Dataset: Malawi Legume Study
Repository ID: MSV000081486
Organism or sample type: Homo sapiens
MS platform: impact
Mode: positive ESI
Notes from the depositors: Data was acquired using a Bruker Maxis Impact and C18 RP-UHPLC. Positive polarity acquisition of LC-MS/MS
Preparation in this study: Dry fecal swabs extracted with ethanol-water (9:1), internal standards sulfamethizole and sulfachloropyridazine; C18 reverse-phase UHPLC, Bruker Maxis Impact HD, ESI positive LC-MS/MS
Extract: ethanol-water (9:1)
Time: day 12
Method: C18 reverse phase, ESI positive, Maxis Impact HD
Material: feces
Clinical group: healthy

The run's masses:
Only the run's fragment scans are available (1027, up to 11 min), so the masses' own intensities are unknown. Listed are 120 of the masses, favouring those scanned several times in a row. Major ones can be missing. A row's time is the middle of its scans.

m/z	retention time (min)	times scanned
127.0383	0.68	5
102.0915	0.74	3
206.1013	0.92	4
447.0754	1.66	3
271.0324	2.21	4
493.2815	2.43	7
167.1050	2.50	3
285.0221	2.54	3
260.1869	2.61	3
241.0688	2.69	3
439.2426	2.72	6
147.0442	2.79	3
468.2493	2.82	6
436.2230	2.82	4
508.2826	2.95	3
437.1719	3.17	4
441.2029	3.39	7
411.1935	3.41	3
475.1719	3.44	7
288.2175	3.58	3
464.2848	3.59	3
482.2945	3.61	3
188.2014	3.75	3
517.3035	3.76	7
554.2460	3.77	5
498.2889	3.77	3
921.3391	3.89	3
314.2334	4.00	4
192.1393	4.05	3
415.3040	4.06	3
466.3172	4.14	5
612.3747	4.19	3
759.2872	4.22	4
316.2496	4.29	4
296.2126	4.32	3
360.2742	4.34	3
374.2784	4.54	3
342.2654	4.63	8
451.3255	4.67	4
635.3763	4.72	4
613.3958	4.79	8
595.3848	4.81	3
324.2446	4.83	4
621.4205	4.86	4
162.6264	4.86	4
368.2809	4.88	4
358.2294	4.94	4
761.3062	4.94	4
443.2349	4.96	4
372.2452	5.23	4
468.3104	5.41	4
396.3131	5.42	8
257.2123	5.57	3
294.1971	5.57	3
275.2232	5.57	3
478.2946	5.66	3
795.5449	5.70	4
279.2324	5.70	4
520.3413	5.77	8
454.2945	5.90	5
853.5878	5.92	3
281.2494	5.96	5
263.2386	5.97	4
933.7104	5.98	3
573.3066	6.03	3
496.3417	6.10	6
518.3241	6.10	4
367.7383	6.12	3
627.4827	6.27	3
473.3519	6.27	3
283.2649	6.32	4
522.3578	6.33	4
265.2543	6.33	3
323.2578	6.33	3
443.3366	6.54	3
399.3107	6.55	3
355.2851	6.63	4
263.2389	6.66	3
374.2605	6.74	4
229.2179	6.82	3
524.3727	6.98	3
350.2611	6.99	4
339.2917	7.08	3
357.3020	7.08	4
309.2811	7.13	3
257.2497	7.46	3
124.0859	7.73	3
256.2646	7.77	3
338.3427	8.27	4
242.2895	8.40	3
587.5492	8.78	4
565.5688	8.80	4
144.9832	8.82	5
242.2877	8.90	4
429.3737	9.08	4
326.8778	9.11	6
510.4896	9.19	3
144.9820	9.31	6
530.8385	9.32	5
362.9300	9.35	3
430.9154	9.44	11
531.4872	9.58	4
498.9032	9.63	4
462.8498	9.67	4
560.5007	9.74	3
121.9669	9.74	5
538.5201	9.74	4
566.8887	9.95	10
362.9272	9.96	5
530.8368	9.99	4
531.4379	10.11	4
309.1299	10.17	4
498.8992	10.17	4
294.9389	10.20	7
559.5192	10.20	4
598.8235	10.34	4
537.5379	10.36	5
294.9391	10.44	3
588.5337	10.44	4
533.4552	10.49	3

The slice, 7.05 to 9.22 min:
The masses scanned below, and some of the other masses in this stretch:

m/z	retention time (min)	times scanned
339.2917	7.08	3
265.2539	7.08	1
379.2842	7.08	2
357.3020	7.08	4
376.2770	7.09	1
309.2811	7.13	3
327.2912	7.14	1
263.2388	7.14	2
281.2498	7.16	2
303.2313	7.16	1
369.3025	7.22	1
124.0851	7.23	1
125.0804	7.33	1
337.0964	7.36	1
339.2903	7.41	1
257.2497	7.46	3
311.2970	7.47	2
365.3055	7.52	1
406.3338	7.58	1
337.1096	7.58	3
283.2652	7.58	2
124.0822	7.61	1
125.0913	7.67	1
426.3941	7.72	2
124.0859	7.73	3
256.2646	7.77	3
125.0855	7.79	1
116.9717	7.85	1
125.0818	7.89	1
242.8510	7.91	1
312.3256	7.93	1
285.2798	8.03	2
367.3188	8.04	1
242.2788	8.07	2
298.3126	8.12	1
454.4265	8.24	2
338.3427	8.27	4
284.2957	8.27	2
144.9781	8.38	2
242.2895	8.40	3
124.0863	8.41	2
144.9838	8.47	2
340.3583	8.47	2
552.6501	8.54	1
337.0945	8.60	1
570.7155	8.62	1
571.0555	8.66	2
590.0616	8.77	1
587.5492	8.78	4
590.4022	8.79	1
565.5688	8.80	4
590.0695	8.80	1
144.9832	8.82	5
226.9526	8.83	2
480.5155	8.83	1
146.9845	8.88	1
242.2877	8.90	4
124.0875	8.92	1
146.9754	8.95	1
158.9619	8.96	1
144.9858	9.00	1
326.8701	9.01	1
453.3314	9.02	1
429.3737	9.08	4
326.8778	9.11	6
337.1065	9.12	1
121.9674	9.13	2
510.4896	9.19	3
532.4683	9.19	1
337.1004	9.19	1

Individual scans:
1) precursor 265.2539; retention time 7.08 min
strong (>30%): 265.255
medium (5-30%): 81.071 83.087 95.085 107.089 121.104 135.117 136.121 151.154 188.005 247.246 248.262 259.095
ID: The ion is C18H33O+. May be an in-source fragment.

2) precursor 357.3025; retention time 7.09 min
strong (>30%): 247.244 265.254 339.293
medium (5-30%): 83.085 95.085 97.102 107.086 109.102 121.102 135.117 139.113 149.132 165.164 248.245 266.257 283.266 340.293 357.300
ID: C21H40O4, seen as [M+H]+: MG 18:1.
Peak formulas, by exact mass:
- m/z 357.300 C21H41O4+ (precursor)
- m/z 339.293 C21H39O3+ loss of H2O
- m/z 283.266 C18H35O2+ loss of C3H6O2
- m/z 265.254 C18H33O+ loss of C3H8O3
- m/z 247.244 C18H31+
- m/z 165.164 C12H21+
- m/z 149.132 C11H17+
- m/z 139.113 C9H15O+
- m/z 135.117 C10H15+
- m/z 121.102 C9H13+
- m/z 109.102 C8H13+
- m/z 107.086 C8H11+
- m/z 97.102 C7H13+
- m/z 95.085 C7H11+
- m/z 83.085 C6H11+

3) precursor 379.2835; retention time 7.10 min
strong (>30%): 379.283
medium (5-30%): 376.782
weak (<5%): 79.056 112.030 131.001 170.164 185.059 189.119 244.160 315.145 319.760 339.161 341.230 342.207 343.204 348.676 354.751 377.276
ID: Elutes with scan 2, and the two masses fit one molecule, C21H40O4, as [M+H]+ there and [M+Na]+ here. Going by this scan only: Best ion formula, uncertain: C23H39O4+. A better scan would help confirm this.

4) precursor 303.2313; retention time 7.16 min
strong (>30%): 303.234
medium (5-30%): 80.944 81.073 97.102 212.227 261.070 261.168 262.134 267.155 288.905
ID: Best ion formula, uncertain: C20H31O2+. A better scan would help confirm this.

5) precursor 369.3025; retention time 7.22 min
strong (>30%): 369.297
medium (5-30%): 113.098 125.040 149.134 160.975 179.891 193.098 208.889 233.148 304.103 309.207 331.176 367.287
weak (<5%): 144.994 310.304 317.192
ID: Best ion formula, uncertain: C22H41O4+.

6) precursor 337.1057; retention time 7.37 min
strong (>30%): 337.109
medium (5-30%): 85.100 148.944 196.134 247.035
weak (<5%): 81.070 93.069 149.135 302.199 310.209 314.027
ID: The ion is C18H18NaO5+. Another ion of the same compound would help confirm this.

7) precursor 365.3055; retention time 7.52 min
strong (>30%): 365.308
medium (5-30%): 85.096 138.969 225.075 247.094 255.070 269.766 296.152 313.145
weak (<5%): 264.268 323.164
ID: Best ion formula, uncertain: C23H41O3+. A better scan would help confirm this.

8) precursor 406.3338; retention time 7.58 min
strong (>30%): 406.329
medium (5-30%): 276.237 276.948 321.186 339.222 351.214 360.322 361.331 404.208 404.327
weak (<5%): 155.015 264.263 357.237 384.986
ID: The ion is C25H44NO3+. A better scan would help confirm this.

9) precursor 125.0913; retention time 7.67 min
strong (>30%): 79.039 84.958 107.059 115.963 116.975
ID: Best ion formula, uncertain: C6H10N3+. The selected precursor is its M+1 isotope peak.

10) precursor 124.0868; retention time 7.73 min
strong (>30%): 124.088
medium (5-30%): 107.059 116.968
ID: The ion is C6H10N3+. A better scan would help confirm this.

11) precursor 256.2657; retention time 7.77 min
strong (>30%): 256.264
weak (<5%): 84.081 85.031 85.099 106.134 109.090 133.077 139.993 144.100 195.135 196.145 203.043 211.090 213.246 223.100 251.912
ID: Best ion formula, uncertain: C16H34NO+. A better scan would help confirm this.

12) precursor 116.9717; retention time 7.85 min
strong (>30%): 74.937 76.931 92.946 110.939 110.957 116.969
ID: Likely inorganic or metal-containing ion.

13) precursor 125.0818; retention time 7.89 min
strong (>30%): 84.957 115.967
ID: Best ion formula, uncertain: C5H9N4+. A better scan would help confirm this.

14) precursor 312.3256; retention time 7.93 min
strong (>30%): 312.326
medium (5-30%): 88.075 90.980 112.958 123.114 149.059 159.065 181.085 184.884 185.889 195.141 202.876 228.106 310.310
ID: Best ion formula, uncertain: C20H42NO+. A better scan would help confirm this.

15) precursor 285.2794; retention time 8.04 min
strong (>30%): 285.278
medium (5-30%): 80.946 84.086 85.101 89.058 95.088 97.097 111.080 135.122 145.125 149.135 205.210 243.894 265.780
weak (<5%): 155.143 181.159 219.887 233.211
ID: Best ion formula, uncertain: C18H37O2+.

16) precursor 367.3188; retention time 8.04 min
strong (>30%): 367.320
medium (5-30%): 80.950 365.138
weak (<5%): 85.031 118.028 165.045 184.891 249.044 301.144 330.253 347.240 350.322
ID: Best ion formula, uncertain: C21H44NaO3+. A better scan would help confirm this.

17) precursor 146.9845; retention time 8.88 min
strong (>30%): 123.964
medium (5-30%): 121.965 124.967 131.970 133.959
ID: Likely inorganic or metal-containing ion.

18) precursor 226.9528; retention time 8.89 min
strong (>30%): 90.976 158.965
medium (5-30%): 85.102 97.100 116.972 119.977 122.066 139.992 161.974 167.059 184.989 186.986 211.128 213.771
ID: Likely salt cluster ion.

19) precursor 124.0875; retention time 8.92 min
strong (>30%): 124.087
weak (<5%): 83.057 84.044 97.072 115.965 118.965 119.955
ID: The ion is C6H10N3+. A better scan would help confirm this.

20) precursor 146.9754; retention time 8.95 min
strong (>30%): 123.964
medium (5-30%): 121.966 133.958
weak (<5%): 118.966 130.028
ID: Likely inorganic or metal-containing ion.

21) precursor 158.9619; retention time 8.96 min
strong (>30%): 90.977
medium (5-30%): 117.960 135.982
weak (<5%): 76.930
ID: Likely salt cluster ion.

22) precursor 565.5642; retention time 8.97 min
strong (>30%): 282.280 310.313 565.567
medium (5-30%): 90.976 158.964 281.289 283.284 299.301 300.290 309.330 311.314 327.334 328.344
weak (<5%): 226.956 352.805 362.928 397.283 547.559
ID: [M+H]+ of C36H72N2O2; a weak lead is N-[2-(hexadecanoylamino)ethyl]octadecanamide, CCCCCCCCCCCCCCCCCC(=O)NCCNC(=O)CCCCCCCCCCCCCCC or something close to it. A better scan would help confirm this.
Peak formulas, by exact mass:
- m/z 565.567 C36H73N2O2+ (precursor)
- m/z 547.559 C36H71N2O+ loss of H2O
- m/z 327.334 C20H43N2O+
- m/z 310.313 C20H40NO+
- m/z 309.330 C20H41N2+
- m/z 300.290 C18H38NO2+
- m/z 282.280 C18H36NO+

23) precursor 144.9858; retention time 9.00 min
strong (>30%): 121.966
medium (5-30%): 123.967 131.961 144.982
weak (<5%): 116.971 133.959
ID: Best ion formula, uncertain: C5H2N2NaS+. Much of the strong signal is not assigned to this ion.

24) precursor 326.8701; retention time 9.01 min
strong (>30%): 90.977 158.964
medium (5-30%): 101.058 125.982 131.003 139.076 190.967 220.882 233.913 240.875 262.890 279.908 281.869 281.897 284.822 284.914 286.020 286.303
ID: Likely inorganic or metal-containing ion. A better scan would help confirm this.

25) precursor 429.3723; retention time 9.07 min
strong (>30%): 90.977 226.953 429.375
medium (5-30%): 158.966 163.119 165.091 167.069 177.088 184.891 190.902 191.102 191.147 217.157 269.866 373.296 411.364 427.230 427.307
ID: The ion is C29H49O2+. A better scan would help confirm this. Much of the strong signal is not assigned to this ion.

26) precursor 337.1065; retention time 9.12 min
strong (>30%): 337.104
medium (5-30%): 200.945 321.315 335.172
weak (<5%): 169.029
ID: Best ion formula, uncertain: C20H17O5+. A better scan would help confirm this.

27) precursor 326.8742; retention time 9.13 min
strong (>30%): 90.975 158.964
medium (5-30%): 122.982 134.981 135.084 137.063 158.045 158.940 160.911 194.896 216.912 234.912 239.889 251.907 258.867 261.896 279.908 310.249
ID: Likely salt cluster ion: C2H4O4Cl2F3Na3K+. A better scan would help confirm this.

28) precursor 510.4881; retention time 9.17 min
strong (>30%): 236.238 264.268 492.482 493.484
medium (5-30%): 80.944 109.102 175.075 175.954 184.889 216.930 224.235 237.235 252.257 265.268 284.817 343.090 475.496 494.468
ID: Probably Cer 32:1;O2, C32H63NO3, as [M+H]+.
Peak formulas, by exact mass:
- m/z 492.482 C32H62NO2+ loss of H2O
- m/z 264.268 C18H34N+
- m/z 236.238 C16H30N+
- m/z 109.102 C8H13+

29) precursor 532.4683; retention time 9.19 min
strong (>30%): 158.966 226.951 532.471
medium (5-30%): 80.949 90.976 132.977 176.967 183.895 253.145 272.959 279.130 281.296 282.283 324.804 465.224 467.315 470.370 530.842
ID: Appears at about the same time as scan 28, and together they fit one molecule, C32H63NO3, as [M+H]+ there and [M+Na]+ here. So this ion is probably C32H63NNaO3+.

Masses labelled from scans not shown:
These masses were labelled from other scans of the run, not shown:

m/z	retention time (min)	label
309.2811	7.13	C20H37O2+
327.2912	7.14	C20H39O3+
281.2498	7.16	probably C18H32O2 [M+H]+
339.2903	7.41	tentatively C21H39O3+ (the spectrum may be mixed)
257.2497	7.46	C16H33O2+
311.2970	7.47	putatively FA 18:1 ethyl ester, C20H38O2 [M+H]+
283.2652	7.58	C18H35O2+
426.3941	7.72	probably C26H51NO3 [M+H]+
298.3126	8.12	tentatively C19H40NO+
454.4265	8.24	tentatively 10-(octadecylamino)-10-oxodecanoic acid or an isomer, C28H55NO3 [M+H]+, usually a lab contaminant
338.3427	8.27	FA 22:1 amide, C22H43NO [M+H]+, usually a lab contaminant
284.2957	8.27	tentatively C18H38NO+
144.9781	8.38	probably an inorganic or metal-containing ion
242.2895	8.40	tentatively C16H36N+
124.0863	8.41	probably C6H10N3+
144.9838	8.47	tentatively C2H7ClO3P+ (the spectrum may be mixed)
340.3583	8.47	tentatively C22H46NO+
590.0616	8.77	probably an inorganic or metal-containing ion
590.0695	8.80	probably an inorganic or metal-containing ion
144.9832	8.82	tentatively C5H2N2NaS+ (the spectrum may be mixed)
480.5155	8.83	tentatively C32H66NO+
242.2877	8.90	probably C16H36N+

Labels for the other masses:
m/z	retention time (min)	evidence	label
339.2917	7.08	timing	probably [M+H-H2O]+ of the molecule that gives 357.3020 (putatively MG 18:1)
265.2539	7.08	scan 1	probably C18H33O+
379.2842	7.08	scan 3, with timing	tentatively C23H39O4+, though it may just be [M+Na]+ of the molecule that gives 357.3020 (putatively MG 18:1)
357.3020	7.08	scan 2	putatively MG 18:1, C21H40O4 [M+H]+
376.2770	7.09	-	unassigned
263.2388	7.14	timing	probably [M+H-H2O]+ of the molecule that gives 281.2498 (C18H32O2)
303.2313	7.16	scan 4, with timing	tentatively C20H31O2+, though it may just be [M+Na]+ of the molecule that gives 281.2498 (C18H32O2)
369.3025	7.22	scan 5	tentatively C22H41O4+
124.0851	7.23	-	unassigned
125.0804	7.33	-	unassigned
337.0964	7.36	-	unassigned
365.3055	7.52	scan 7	tentatively C23H41O3+
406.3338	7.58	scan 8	probably C25H44NO3+
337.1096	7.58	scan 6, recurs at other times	probably C18H18NaO5+ (perhaps background, or a peak's tail)
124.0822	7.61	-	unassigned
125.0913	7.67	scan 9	perhaps an isotope peak of C6H10N3+
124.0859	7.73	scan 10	probably C6H10N3+
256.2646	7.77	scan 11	tentatively C16H34NO+
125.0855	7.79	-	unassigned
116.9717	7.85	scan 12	probably an inorganic or metal-containing ion
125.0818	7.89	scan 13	tentatively C5H9N4+
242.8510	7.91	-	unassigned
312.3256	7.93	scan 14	tentatively C20H42NO+
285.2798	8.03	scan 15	tentatively C18H37O2+
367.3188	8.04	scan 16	tentatively C21H44NaO3+
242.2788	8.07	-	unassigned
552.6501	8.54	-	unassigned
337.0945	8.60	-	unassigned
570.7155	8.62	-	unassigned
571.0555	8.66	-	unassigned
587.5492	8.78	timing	probably [M+Na]+ of the molecule that gives 565.5688 (tentatively N-[2-(hexadecanoylamino)ethyl]octadecanamide or an isomer), usually a lab contaminant
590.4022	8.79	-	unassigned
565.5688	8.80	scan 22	tentatively N-[2-(hexadecanoylamino)ethyl]octadecanamide or an isomer, C36H72N2O2 [M+H]+, usually a lab contaminant
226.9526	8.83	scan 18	probably a salt cluster ion
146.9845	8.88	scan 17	probably an inorganic or metal-containing ion
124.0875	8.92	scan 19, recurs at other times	probably C6H10N3+ (perhaps background, or a peak's tail)
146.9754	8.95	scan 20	probably an inorganic or metal-containing ion
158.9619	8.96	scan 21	probably a salt cluster ion
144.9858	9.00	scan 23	tentatively C5H2N2NaS+ (the spectrum may be mixed)
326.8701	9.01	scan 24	probably an inorganic or metal-containing ion
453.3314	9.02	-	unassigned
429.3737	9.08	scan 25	probably C29H49O2+ (the spectrum may be mixed)
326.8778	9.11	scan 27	probably a salt cluster ion
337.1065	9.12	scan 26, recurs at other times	tentatively C20H17O5+ (perhaps background, or a peak's tail)
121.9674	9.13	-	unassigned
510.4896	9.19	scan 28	likely Cer 32:1;O2, C32H63NO3 [M+H]+
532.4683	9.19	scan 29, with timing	probably [M+Na]+ of the molecule that gives 510.4896 (likely Cer 32:1;O2)
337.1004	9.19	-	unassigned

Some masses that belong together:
- At 7.08 min, 2 masses probably come from one molecule, putatively MG 18:1 (C21H40O4): 357.3020 [M+H]+ and 339.2917 [M+H-H2O]+.
- At 7.16 min, 2 masses probably come from one molecule, C18H32O2: 281.2498 [M+H]+ and 263.2388 [M+H-H2O]+.
- At 8.80 min, 2 masses probably come from one molecule, tentatively N-[2-(hexadecanoylamino)ethyl]octadecanamide or an isomer (C36H72N2O2), usually a lab contaminant: 565.5688 [M+H]+ and 587.5492 [M+Na]+.
- At 9.19 min, 2 masses probably come from one molecule, likely Cer 32:1;O2 (C32H63NO3): 510.4896 [M+H]+ and 532.4683 [M+Na]+.